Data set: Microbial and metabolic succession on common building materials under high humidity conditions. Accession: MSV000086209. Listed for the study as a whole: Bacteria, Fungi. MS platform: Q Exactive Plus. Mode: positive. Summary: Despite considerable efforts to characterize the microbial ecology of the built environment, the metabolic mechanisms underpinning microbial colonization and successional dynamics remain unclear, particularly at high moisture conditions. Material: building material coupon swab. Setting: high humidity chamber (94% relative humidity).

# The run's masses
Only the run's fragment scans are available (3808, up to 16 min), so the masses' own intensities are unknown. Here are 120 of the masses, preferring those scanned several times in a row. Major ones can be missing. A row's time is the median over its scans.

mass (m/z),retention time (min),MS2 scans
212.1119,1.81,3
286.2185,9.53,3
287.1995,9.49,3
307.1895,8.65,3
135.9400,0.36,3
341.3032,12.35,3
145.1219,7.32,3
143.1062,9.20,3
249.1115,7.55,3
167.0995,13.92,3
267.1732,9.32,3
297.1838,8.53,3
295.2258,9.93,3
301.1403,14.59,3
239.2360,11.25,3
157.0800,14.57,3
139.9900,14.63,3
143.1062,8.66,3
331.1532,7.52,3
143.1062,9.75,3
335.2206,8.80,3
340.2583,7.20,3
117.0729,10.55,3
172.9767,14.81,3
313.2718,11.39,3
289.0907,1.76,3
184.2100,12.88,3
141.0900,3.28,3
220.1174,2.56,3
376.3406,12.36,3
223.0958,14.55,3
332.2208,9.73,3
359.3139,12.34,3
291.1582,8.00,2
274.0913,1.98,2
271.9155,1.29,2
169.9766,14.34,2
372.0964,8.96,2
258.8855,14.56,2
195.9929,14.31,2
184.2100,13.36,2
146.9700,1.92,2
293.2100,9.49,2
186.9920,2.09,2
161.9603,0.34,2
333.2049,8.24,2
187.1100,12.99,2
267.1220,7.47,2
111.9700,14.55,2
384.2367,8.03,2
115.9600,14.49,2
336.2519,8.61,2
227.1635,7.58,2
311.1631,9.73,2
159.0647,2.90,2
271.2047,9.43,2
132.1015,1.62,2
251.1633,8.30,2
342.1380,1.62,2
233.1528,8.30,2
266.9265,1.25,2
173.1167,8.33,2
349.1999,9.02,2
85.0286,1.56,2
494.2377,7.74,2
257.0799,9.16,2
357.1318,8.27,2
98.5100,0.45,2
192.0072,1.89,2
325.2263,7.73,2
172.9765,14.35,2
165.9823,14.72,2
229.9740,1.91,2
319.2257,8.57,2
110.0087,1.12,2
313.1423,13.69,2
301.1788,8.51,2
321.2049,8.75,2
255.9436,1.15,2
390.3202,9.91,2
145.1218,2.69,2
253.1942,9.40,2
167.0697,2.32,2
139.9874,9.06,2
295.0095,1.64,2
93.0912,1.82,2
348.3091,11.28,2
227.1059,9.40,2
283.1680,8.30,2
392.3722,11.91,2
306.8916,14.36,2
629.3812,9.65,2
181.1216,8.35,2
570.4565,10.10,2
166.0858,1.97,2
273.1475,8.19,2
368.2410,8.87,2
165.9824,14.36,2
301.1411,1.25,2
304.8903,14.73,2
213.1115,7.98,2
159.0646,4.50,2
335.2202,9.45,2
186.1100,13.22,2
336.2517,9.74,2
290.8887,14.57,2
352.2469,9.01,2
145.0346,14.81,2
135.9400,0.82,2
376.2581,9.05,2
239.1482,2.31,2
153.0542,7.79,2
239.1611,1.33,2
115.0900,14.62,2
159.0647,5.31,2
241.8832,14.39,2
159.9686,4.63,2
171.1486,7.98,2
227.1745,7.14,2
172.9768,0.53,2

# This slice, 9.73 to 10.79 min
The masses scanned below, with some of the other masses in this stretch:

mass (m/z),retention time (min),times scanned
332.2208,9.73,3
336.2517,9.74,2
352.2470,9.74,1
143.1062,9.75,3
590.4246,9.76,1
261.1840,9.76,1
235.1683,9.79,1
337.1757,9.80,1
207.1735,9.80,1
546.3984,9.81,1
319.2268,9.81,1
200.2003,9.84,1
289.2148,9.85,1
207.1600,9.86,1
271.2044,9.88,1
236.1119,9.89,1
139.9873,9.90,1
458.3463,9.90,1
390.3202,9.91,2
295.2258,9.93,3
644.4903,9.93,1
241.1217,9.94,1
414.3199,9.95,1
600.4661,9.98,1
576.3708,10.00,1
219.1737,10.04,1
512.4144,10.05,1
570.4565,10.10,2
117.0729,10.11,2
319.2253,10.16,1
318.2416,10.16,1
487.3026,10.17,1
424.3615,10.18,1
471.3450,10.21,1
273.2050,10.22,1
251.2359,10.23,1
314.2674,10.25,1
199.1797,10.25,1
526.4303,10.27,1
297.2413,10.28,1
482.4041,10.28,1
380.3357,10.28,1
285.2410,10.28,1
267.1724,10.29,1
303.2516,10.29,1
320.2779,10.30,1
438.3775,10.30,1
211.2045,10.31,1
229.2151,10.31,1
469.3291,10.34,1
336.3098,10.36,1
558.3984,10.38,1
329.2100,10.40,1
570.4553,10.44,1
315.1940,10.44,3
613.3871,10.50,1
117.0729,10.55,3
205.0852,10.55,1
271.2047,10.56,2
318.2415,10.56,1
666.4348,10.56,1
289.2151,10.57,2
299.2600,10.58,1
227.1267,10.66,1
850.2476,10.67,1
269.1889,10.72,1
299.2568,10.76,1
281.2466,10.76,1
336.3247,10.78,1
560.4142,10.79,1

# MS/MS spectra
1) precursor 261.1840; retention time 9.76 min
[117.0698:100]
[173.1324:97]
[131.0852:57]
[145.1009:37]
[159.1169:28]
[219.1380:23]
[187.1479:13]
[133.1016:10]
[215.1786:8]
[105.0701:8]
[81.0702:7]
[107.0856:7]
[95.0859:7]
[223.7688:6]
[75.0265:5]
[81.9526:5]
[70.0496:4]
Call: Likely formula C17H24O2 ([M+H]+, ion C17H25O2+).
Peaks: m/z 81.0702 C6H9+; m/z 95.0859 C7H11+; m/z 105.0701 C8H9+; m/z 107.0856 C8H11+; m/z 117.0698 C9H9+; m/z 131.0852 C10H11+; m/z 133.1016 C10H13+; m/z 145.1009 C11H13+; m/z 159.1169 C12H15+; m/z 173.1324 C13H17+; m/z 187.1479 C14H19+; m/z 215.1786 C16H23+; m/z 219.1380 C14H19O2+

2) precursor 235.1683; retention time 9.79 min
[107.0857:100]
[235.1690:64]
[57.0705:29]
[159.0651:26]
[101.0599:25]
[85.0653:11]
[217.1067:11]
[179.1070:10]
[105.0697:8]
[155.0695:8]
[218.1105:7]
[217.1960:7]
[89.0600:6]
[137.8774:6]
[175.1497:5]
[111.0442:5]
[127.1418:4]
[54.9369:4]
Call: Ion formula C15H23O2+; adduct and structure open.
Candidates for C15H22O2 [M+H]+, with the chance of each: Deca-4,6-diyn-1-yl 3-methylbutanoate, CCCC#CC#CCCCOC(=O)CC(C)C 0.08; 8-tricyclo[5.2.1.02,6]dec-2(6)-enyl 2-methylbutanoate, CCC(C)C(=O)OC1CC2CC1C1=C2CCC1 0.07; something else 0.85
Peaks: m/z 57.0705 C4H9+; m/z 85.0653 C5H9O+; m/z 101.0599 C5H9O2+; m/z 105.0697 C8H9+; m/z 107.0857 C8H11+; m/z 111.0442 C6H7O2+; m/z 179.1070 C11H15O2+; m/z 235.1690 C15H23O2+ (precursor)

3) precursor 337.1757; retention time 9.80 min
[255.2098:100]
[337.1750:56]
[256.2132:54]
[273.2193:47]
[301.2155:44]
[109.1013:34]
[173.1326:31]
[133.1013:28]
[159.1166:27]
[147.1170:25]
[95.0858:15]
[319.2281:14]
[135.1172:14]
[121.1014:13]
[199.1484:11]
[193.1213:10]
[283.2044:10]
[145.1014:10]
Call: Ion formula probably C17H25N2O5+. The call may need more than this one scan.

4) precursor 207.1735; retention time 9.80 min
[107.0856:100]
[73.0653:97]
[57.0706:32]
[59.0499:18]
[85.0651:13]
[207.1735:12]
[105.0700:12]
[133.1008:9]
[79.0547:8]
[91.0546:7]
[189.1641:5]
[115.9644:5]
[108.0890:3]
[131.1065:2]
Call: Ion formula C14H23O+; adduct and structure open.
Peaks: m/z 57.0706 C4H9+; m/z 59.0499 C3H7O+; m/z 73.0653 C4H9O+; m/z 79.0547 C6H7+; m/z 85.0651 C5H9O+; m/z 91.0546 C7H7+; m/z 105.0700 C8H9+; m/z 107.0856 C8H11+; m/z 133.1008 C10H13+; m/z 189.1641 C14H21+; m/z 207.1735 C14H23O+ (precursor)

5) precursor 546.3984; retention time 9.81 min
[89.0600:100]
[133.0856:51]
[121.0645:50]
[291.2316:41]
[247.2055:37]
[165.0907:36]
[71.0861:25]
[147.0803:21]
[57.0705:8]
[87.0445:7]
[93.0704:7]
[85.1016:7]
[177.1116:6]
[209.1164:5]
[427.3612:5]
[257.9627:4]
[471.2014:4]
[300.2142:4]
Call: Likely formula C29H52O8 ([M+NH4]+, ion C29H56NO8+).
Candidates for C29H52O8 [M+NH4]+, with the chance of each: CCCCCCCCCc1ccc(OCCOCCOCCOCCOCCOCCOCCO)cc1 0.49; CCCCCCC(C)(C)c1ccc(OCCOCCOCCOCCOCCOCCOCCO)cc1 0.06; CCC(C)CCC(CC)c1ccc(OCCOCCOCCOCCOCCOCCOCCO)cc1 0.05; CC(C)CCCCCCc1ccc(OCCOCCOCCOCCOCCOCCOCCO)cc1 0.03; something else 0.37
Peaks: m/z 57.0705 C4H9+; m/z 71.0861 C5H11+; m/z 85.1016 C6H13+; m/z 87.0445 C4H7O2+; m/z 93.0704 C7H9+; m/z 121.0645 C8H9O+; m/z 147.0803 C10H11O+; m/z 165.0907 C10H13O2+; m/z 209.1164 C12H17O3+; m/z 247.2055 C17H27O+; m/z 291.2316 C19H31O2+

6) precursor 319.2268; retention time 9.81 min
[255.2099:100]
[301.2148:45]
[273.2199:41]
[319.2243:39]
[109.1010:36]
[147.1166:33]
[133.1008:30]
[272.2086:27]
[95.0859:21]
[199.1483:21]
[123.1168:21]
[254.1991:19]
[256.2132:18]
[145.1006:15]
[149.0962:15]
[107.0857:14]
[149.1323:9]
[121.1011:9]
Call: Ion formula C20H31O3+; adduct and structure open. Class: Prenol lipids.
Peaks: m/z 95.0859 C7H11+; m/z 107.0857 C8H11+; m/z 109.1010 C8H13+; m/z 121.1011 C9H13+; m/z 123.1168 C9H15+; m/z 133.1008 C10H13+; m/z 145.1006 C11H13+; m/z 147.1166 C11H15+; m/z 149.0962 C10H13O+; m/z 149.1323 C11H17+; m/z 199.1483 C15H19+; m/z 255.2099 C19H27+; m/z 273.2199 C19H29O+; m/z 301.2148 C20H29O2+; m/z 319.2243 C20H31O3+ (precursor)

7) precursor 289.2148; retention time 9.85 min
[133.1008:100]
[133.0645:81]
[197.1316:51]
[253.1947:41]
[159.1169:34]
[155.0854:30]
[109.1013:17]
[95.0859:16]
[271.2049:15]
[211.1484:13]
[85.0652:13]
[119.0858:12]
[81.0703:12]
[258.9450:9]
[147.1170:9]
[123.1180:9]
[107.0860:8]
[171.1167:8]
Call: Ion formula C19H29O2+; adduct and structure open.
Peaks: m/z 81.0703 C6H9+; m/z 85.0652 C5H9O+; m/z 95.0859 C7H11+; m/z 107.0860 C8H11+; m/z 109.1013 C8H13+; m/z 119.0858 C9H11+; m/z 133.0645 C9H9O+; m/z 133.1008 C10H13+; m/z 147.1170 C11H15+; m/z 155.0854 C12H11+; m/z 159.1169 C12H15+; m/z 171.1167 C13H15+; m/z 211.1484 C16H19+; m/z 253.1947 C19H25+; m/z 271.2049 C19H27O+

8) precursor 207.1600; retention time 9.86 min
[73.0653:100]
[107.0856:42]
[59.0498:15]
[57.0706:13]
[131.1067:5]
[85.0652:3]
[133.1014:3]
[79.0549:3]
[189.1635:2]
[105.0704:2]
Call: Ion formula probably C10H23O4+.
Candidates for C10H22O4 [M+H]+, with the chance of each: COCC(C)OCC(C)OCC(C)O 0.34; 1-[2-(2-methoxypropoxy)propoxy]propan-2-ol, COC(C)COC(C)COCC(C)O 0.03; something else 0.63
Peaks: m/z 57.0706 C4H9+; m/z 59.0498 C3H7O+; m/z 73.0653 C4H9O+; m/z 107.0856 C8H11+; m/z 131.1067 C7H15O2+

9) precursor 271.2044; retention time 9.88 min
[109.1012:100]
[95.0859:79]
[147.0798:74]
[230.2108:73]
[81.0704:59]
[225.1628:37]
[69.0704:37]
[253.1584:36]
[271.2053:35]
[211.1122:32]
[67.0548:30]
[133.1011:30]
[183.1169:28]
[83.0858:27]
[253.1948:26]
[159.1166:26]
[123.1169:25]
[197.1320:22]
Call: Ion formula C19H27O+; adduct and structure open.
Candidates for C19H26O [M+H]+, with the chance of each: C=C1CCCC2(C)c3ccc(C(C)C)cc3C(O)CC12 0.09; C=C1CCCC2(C)c3ccc(C(C)(C)O)cc3CCC12 (in silico) 0.03; something else 0.88
Peaks: m/z 67.0548 C5H7+; m/z 69.0704 C5H9+; m/z 81.0704 C6H9+; m/z 83.0858 C6H11+; m/z 95.0859 C7H11+; m/z 109.1012 C8H13+; m/z 123.1169 C9H15+; m/z 133.1011 C10H13+; m/z 147.0798 C10H11O+; m/z 159.1166 C12H15+; m/z 183.1169 C14H15+; m/z 197.1320 C15H17+; m/z 225.1628 C17H21+; m/z 253.1948 C19H25+; m/z 271.2053 C19H27O+ (precursor)

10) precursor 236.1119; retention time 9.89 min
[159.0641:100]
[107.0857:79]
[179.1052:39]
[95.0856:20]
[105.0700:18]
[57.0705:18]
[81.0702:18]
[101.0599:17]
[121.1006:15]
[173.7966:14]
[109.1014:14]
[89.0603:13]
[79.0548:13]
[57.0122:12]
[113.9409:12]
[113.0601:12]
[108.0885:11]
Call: Likely formula C9H14O6 ([M+NH4]+, ion C9H18NO6+).
Candidates for C9H14O6 [M+NH4]+, with the chance of each: 1,1-diacetyloxypropan-2-yl acetate, CC(=O)OC(C)C(OC(C)=O)OC(C)=O 0.23; triacetin, CC(=O)OCC(COC(C)=O)OC(C)=O 0.22; something else 0.55
Peaks: m/z 57.0705 C4H9+; m/z 79.0548 C6H7+; m/z 81.0702 C6H9+; m/z 89.0603 C4H9O2+; m/z 95.0856 C7H11+; m/z 101.0599 C5H9O2+; m/z 105.0700 C8H9+; m/z 107.0857 C8H11+; m/z 109.1014 C8H13+; m/z 113.0601 C6H9O2+; m/z 159.0641 C7H11O4+

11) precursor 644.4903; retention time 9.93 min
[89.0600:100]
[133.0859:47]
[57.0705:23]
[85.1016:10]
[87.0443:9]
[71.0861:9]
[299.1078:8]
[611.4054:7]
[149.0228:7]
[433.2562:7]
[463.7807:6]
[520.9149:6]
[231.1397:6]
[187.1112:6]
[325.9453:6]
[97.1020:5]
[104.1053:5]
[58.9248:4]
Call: Likely formula C32H66O11 ([M+NH4]+, ion C32H70NO11+).
Candidates for C32H66O11 [M+NH4]+, with the chance of each: CCCCCCCCCCCCOCCOCCOCCOCCOCCOCCOCCOCCOCCOCCO 0.53; something else 0.47
Peaks: m/z 57.0705 C4H9+; m/z 71.0861 C5H11+; m/z 85.1016 C6H13+; m/z 87.0443 C4H7O2+; m/z 89.0600 C4H9O2+; m/z 97.1020 C7H13+; m/z 133.0859 C6H13O3+; m/z 149.0228 C8H5O3+; m/z 187.1112 C13H15O+

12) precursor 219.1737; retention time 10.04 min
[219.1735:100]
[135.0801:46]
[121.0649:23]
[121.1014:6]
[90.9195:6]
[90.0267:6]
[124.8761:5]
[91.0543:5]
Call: Ion formula C15H23O+; adduct and structure open.
Candidates for C15H22O [M+H]+, with the chance of each: Xanthorrhizol, CC(C)=CCCC(C)c1ccc(C)c(O)c1 0.20; 2-methyl-4-[(2R)-6-methylhept-5-en-2-yl]phenol, CC(C)=CCCC(C)c1ccc(O)c(C)c1 0.06; 4-methyl-2-(6-methylhept-5-en-2-yl)phenol, CC(C)=CCCC(C)c1cc(C)ccc1O 0.03; something else 0.71
Peaks: m/z 91.0543 C7H7+; m/z 121.0649 C8H9O+; m/z 121.1014 C9H13+; m/z 135.0801 C9H11O+; m/z 219.1735 C15H23O+ (precursor)

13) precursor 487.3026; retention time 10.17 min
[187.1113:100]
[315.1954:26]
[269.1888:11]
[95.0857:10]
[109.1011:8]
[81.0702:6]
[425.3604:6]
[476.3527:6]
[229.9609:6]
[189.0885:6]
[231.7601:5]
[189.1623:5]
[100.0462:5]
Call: Ion formula probably C29H43O6+.
Peaks: m/z 81.0702 C6H9+; m/z 95.0857 C7H11+; m/z 109.1011 C8H13+; m/z 187.1113 C13H15O+; m/z 269.1888 C19H25O+; m/z 315.1954 C20H27O3+

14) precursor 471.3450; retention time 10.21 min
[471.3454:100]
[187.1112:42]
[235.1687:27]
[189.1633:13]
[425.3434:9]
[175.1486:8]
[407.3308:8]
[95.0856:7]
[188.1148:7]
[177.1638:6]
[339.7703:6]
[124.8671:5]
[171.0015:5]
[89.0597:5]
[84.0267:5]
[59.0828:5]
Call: [M+H]+ of C30H46O4; a weak lead is enoxolone, CC1(C(=O)O)CCC2(C)CCC3(C)C(=CC(=O)C4C5(C)CCC(O)C(C)(C)C5CCC43C)C2C1 or something close to it.
Candidates for C30H46O4 [M+H]+, with the chance of each: enoxolone, CC1(C(=O)O)CCC2(C)CCC3(C)C(=CC(=O)C4C5(C)CCC(O)C(C)(C)C5CCC43C)C2C1 0.39; Obtusilin, CC1CCC2(C(=O)O)CCC3(C)C(=CC(=O)C4C5(C)CCC(O)C(C)(C)C5CCC43C)C2C1C 0.14; CC1(C)CCC2(C(=O)O)CCC3(C)C(=CC(=O)C4C5(C)CCC(O)C(C)(C)C5CCC43C)C2C1 0.05; COC(=O)C1CCC2(C)CCC3(C)C(=CC(=O)C4C5(C)CCC(O)C(C)(C)C5CCC43C)C2C1 0.05; something else 0.37
Peaks: m/z 95.0856 C7H11+; m/z 175.1486 C13H19+; m/z 177.1638 C13H21+; m/z 187.1112 C13H15O+; m/z 189.1633 C14H21+; m/z 235.1687 C15H23O2+; m/z 407.3308 C29H43O+; m/z 471.3454 C30H47O4+ (precursor)

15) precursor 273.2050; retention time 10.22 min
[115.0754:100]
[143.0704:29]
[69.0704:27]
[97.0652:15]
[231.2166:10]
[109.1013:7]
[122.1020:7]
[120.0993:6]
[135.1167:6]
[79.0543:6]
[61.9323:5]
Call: Likely formula C15H28O4 ([M+H]+, ion C15H29O4+). Class: Fatty Acyls.
Peaks: m/z 69.0704 C5H9+; m/z 79.0543 C6H7+; m/z 97.0652 C6H9O+; m/z 109.1013 C8H13+; m/z 115.0754 C6H11O2+; m/z 135.1167 C10H15+; m/z 143.0704 C7H11O3+

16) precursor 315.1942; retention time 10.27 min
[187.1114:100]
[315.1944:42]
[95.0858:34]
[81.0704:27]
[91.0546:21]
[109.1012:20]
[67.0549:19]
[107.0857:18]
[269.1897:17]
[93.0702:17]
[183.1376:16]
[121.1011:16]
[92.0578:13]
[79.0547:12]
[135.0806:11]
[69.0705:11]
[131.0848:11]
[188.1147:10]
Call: Ion formula C20H27O3+; adduct and structure open. A better scan would help confirm this.
Peaks: m/z 67.0549 C5H7+; m/z 69.0705 C5H9+; m/z 79.0547 C6H7+; m/z 81.0704 C6H9+; m/z 91.0546 C7H7+; m/z 93.0702 C7H9+; m/z 95.0858 C7H11+; m/z 107.0857 C8H11+; m/z 109.1012 C8H13+; m/z 121.1011 C9H13+; m/z 131.0848 C10H11+; m/z 135.0806 C9H11O+; m/z 183.1376 C11H19O2+; m/z 187.1114 C13H15O+; m/z 269.1897 C19H25O+; m/z 315.1944 C20H27O3+ (precursor)

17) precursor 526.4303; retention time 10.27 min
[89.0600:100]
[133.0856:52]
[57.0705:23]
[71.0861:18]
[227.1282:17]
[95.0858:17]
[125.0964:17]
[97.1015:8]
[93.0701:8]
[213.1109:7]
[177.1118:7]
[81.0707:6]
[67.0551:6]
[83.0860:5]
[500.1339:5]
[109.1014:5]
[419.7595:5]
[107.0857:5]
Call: Likely formula C27H56O8 ([M+NH4]+, ion C27H60NO8+).
Peaks: m/z 57.0705 C4H9+; m/z 67.0551 C5H7+; m/z 71.0861 C5H11+; m/z 81.0707 C6H9+; m/z 83.0860 C6H11+; m/z 93.0701 C7H9+; m/z 95.0858 C7H11+; m/z 97.1015 C7H13+; m/z 107.0857 C8H11+; m/z 109.1014 C8H13+; m/z 125.0964 C8H13O+; m/z 213.1109 C11H17O4+; m/z 227.1282 C12H19O4+

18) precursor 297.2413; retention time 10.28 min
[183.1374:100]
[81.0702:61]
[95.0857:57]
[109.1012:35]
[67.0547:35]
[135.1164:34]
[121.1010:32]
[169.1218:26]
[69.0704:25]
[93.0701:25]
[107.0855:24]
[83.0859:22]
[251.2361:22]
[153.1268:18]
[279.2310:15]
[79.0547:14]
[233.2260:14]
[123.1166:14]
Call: Ion formula C18H33O3+; adduct and structure open.
Peaks: m/z 67.0547 C5H7+; m/z 69.0704 C5H9+; m/z 79.0547 C6H7+; m/z 81.0702 C6H9+; m/z 83.0859 C6H11+; m/z 93.0701 C7H9+; m/z 95.0857 C7H11+; m/z 107.0855 C8H11+; m/z 109.1012 C8H13+; m/z 121.1010 C9H13+; m/z 123.1166 C9H15+; m/z 135.1164 C10H15+; m/z 153.1268 C10H17O+; m/z 169.1218 C10H17O2+; m/z 183.1374 C11H19O2+; m/z 233.2260 C17H29+; m/z 251.2361 C17H31O+; m/z 279.2310 C18H31O2+

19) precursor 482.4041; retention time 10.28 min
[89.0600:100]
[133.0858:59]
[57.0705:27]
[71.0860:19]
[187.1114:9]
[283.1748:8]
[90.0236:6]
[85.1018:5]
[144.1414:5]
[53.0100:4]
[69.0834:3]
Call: Likely formula C25H52O7 ([M+NH4]+, ion C25H56NO7+). Class: Organooxygen compounds.
Peaks: m/z 57.0705 C4H9+; m/z 71.0860 C5H11+; m/z 85.1018 C6H13+; m/z 187.1114 C13H15O+; m/z 283.1748 C12H27O7+

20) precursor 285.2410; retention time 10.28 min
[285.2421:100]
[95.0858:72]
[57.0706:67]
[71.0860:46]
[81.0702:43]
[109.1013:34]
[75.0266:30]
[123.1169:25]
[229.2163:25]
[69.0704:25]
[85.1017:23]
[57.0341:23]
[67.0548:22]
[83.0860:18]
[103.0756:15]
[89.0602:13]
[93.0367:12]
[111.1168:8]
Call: Ion formula C17H33O3+; adduct and structure open. Class: Glycerolipids.
Peaks: m/z 57.0341 C3H5O+; m/z 57.0706 C4H9+; m/z 67.0548 C5H7+; m/z 69.0704 C5H9+; m/z 71.0860 C5H11+; m/z 81.0702 C6H9+; m/z 83.0860 C6H11+; m/z 85.1017 C6H13+; m/z 95.0858 C7H11+; m/z 103.0756 C5H11O2+; m/z 109.1013 C8H13+; m/z 111.1168 C8H15+; m/z 123.1169 C9H15+; m/z 229.2163 C14H29O2+; m/z 285.2421 C17H33O3+ (precursor)

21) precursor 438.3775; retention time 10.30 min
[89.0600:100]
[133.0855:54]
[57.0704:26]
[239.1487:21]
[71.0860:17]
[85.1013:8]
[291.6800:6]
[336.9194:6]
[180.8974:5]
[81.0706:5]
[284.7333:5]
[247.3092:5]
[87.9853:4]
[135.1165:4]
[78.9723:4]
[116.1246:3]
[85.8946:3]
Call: Likely formula C23H48O6 ([M+NH4]+, ion C23H52NO6+). Class: Organooxygen compounds.
Peaks: m/z 57.0704 C4H9+; m/z 71.0860 C5H11+; m/z 81.0706 C6H9+; m/z 85.1013 C6H13+; m/z 135.1165 C10H15+; m/z 239.1487 C10H23O6+

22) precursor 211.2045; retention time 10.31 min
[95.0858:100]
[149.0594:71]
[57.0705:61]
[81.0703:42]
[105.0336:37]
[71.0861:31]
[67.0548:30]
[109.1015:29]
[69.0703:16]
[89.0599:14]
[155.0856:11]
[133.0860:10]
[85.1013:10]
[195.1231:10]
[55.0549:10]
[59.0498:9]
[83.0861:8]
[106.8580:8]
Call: Ion formula C14H27O+; adduct and structure open.
Candidates for C14H28O2 [M+H-H2O]+, with the chance of each: Myristic acid, CCCCCCCCCCCCCC(=O)O 0.23; 1-hydroxytetradecan-4-one, CCCCCCCCCCC(=O)CCCO 0.10; Ethyl dodecanoate, CCCCCCCCCCCC(=O)OCC 0.09; 2-hydroxytetradecan-5-one, CCCCCCCCCC(=O)CCC(C)O 0.07; something else 0.51
Peaks: m/z 55.0549 C4H7+; m/z 57.0705 C4H9+; m/z 59.0498 C3H7O+; m/z 67.0548 C5H7+; m/z 69.0703 C5H9+; m/z 71.0861 C5H11+; m/z 81.0703 C6H9+; m/z 83.0861 C6H11+; m/z 85.1013 C6H13+; m/z 95.0858 C7H11+; m/z 109.1015 C8H13+

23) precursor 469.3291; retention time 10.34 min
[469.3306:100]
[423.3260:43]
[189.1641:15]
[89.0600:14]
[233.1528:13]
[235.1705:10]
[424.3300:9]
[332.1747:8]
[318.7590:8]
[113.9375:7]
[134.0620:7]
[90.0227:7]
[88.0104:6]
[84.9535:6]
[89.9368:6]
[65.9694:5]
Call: Ion formula C30H45O4+; adduct and structure open.
Peaks: m/z 189.1641 C14H21+; m/z 233.1528 C15H21O2+; m/z 423.3260 C29H43O2+; m/z 469.3306 C30H45O4+ (precursor)

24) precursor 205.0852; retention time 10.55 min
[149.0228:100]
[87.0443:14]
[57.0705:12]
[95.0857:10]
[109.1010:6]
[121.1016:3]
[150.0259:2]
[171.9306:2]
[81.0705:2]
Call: Ion formula C12H13O3+; adduct and structure open.
Peaks: m/z 57.0705 C4H9+; m/z 87.0443 C4H7O2+; m/z 149.0228 C8H5O3+

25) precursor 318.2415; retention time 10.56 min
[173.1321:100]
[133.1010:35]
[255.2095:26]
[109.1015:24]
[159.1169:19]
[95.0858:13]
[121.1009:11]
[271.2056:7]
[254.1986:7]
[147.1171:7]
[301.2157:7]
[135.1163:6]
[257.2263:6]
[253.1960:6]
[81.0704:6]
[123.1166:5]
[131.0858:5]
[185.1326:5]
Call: Ion formula C20H32NO2+; adduct and structure open.
Peaks: m/z 81.0704 C6H9+; m/z 95.0858 C7H11+; m/z 109.1015 C8H13+; m/z 121.1009 C9H13+; m/z 123.1166 C9H15+; m/z 131.0858 C10H11+; m/z 133.1010 C10H13+; m/z 135.1163 C10H15+; m/z 147.1171 C11H15+; m/z 159.1169 C12H15+; m/z 173.1321 C13H17+; m/z 185.1326 C14H17+; m/z 253.1960 C19H25+; m/z 255.2095 C19H27+; m/z 257.2263 C19H29+; m/z 271.2056 C19H27O+; m/z 301.2157 C20H29O2+

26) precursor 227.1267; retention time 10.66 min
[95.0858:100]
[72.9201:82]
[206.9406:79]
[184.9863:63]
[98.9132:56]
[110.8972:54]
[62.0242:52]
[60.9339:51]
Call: Ion formula probably C12H19O4+. Much of the strong signal is not assigned to this ion.

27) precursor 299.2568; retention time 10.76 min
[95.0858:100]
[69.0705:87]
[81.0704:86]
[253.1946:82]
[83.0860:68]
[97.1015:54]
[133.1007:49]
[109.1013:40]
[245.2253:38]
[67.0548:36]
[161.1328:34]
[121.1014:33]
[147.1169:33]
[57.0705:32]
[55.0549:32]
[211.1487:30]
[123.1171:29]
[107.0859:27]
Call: Ion formula C18H35O3+; adduct and structure open.
Peaks: m/z 55.0549 C4H7+; m/z 57.0705 C4H9+; m/z 67.0548 C5H7+; m/z 69.0705 C5H9+; m/z 81.0704 C6H9+; m/z 83.0860 C6H11+; m/z 95.0858 C7H11+; m/z 97.1015 C7H13+; m/z 107.0859 C8H11+; m/z 109.1013 C8H13+; m/z 121.1014 C9H13+; m/z 123.1171 C9H15+; m/z 133.1007 C10H13+; m/z 147.1169 C11H15+; m/z 161.1328 C12H17+; m/z 245.2253 C18H29+

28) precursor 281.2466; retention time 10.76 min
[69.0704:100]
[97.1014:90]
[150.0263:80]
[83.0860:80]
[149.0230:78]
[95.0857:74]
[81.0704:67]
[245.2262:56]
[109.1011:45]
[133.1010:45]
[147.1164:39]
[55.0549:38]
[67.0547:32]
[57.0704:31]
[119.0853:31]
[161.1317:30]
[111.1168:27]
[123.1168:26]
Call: Ion formula C18H33O2+; adduct and structure open.
Peaks: m/z 55.0549 C4H7+; m/z 57.0704 C4H9+; m/z 67.0547 C5H7+; m/z 69.0704 C5H9+; m/z 81.0704 C6H9+; m/z 83.0860 C6H11+; m/z 95.0857 C7H11+; m/z 97.1014 C7H13+; m/z 109.1011 C8H13+; m/z 111.1168 C8H15+; m/z 119.0853 C9H11+; m/z 123.1168 C9H15+; m/z 133.1010 C10H13+; m/z 147.1164 C11H15+; m/z 245.2262 C18H29+

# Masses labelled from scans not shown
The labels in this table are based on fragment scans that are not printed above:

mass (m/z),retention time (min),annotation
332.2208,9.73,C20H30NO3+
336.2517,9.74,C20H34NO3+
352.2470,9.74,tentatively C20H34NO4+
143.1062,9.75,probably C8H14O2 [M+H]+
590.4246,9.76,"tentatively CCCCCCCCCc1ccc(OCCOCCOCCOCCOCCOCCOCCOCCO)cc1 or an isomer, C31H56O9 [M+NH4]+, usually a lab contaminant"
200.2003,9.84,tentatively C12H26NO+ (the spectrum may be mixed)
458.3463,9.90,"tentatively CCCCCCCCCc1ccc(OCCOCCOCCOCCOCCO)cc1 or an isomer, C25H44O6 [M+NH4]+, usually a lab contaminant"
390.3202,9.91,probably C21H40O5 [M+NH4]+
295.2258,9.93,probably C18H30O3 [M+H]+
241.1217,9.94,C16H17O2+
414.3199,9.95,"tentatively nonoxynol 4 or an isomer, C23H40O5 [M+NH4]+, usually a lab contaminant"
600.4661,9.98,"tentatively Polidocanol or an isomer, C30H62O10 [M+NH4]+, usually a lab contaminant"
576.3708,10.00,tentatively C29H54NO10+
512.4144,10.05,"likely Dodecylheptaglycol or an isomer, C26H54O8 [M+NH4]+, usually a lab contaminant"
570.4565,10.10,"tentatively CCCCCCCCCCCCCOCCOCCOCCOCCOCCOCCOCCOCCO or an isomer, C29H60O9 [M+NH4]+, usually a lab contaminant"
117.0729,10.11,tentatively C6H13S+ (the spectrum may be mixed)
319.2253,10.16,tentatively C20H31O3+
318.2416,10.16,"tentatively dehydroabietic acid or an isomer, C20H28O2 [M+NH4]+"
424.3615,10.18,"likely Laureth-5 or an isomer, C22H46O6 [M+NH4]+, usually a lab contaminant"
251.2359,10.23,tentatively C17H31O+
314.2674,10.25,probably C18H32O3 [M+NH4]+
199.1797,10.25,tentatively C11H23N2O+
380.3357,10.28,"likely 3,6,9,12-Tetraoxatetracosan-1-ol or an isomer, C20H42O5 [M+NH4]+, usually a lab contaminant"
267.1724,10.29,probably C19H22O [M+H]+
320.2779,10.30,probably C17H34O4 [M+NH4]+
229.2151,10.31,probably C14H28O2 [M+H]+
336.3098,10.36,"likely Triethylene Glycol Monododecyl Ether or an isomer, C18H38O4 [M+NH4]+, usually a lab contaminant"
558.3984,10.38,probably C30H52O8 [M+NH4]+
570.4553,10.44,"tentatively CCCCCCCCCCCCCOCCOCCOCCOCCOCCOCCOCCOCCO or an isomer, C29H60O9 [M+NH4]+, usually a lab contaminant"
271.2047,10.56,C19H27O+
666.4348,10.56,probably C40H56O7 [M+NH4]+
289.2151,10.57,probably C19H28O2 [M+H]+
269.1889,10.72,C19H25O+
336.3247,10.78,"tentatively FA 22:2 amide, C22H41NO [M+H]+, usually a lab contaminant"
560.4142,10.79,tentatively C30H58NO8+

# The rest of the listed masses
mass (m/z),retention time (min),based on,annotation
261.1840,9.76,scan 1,probably C17H24O2 [M+H]+
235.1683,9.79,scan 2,C15H23O2+
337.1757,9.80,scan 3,tentatively C17H25N2O5+
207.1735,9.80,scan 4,C14H23O+
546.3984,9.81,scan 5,"probably C29H52O8 [M+NH4]+, in a PEG-type series, so probably a contaminant"
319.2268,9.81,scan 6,C20H31O3+
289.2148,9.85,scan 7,C19H29O2+
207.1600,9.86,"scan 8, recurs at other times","tentatively C10H23O4+ (perhaps background, or a peak's tail)"
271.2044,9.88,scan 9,C19H27O+
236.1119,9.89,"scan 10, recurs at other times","probably C9H14O6 [M+NH4]+ (perhaps background, or a peak's tail)"
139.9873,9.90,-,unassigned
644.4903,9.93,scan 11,probably C32H66O11 [M+NH4]+
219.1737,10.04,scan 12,C15H23O+
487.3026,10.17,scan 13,tentatively C29H43O6+
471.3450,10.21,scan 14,"tentatively enoxolone or an isomer, C30H46O4 [M+H]+"
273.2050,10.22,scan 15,probably C15H28O4 [M+H]+
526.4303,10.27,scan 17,probably C27H56O8 [M+NH4]+
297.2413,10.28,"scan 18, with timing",probably [M+H]+ of the molecule that gives 314.2674 (C18H32O3)
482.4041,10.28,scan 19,probably C25H52O7 [M+NH4]+
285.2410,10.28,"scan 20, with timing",probably [M+H-H2O]+ of the molecule that gives 320.2779 (C17H34O4)
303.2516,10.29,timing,probably [M+H]+ of the molecule that gives 320.2779 (C17H34O4)
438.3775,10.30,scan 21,probably C23H48O6 [M+NH4]+
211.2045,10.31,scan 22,C14H27O+
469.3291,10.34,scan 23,C30H45O4+
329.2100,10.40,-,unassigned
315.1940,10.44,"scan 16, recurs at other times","probably C20H27O3+ (perhaps background, or a peak's tail)"
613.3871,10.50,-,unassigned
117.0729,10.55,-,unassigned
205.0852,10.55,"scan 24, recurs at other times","C12H13O3+ (perhaps background, or a peak's tail)"
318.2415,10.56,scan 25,C20H32NO2+
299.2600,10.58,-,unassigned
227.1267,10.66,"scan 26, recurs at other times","tentatively C12H19O4+ (the spectrum may be mixed) (perhaps background, or a peak's tail)"
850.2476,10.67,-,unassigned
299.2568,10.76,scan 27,C18H35O3+
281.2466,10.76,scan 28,C18H33O2+

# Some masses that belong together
- At 10.25 min, 2 masses probably come from one molecule, C18H32O3: 314.2674 [M+NH4]+ and 297.2413 [M+H]+.
- At 10.30 min, 3 masses probably come from one molecule, C17H34O4: 320.2779 [M+NH4]+, 303.2516 [M+H]+ and 285.2410 [M+H-H2O]+.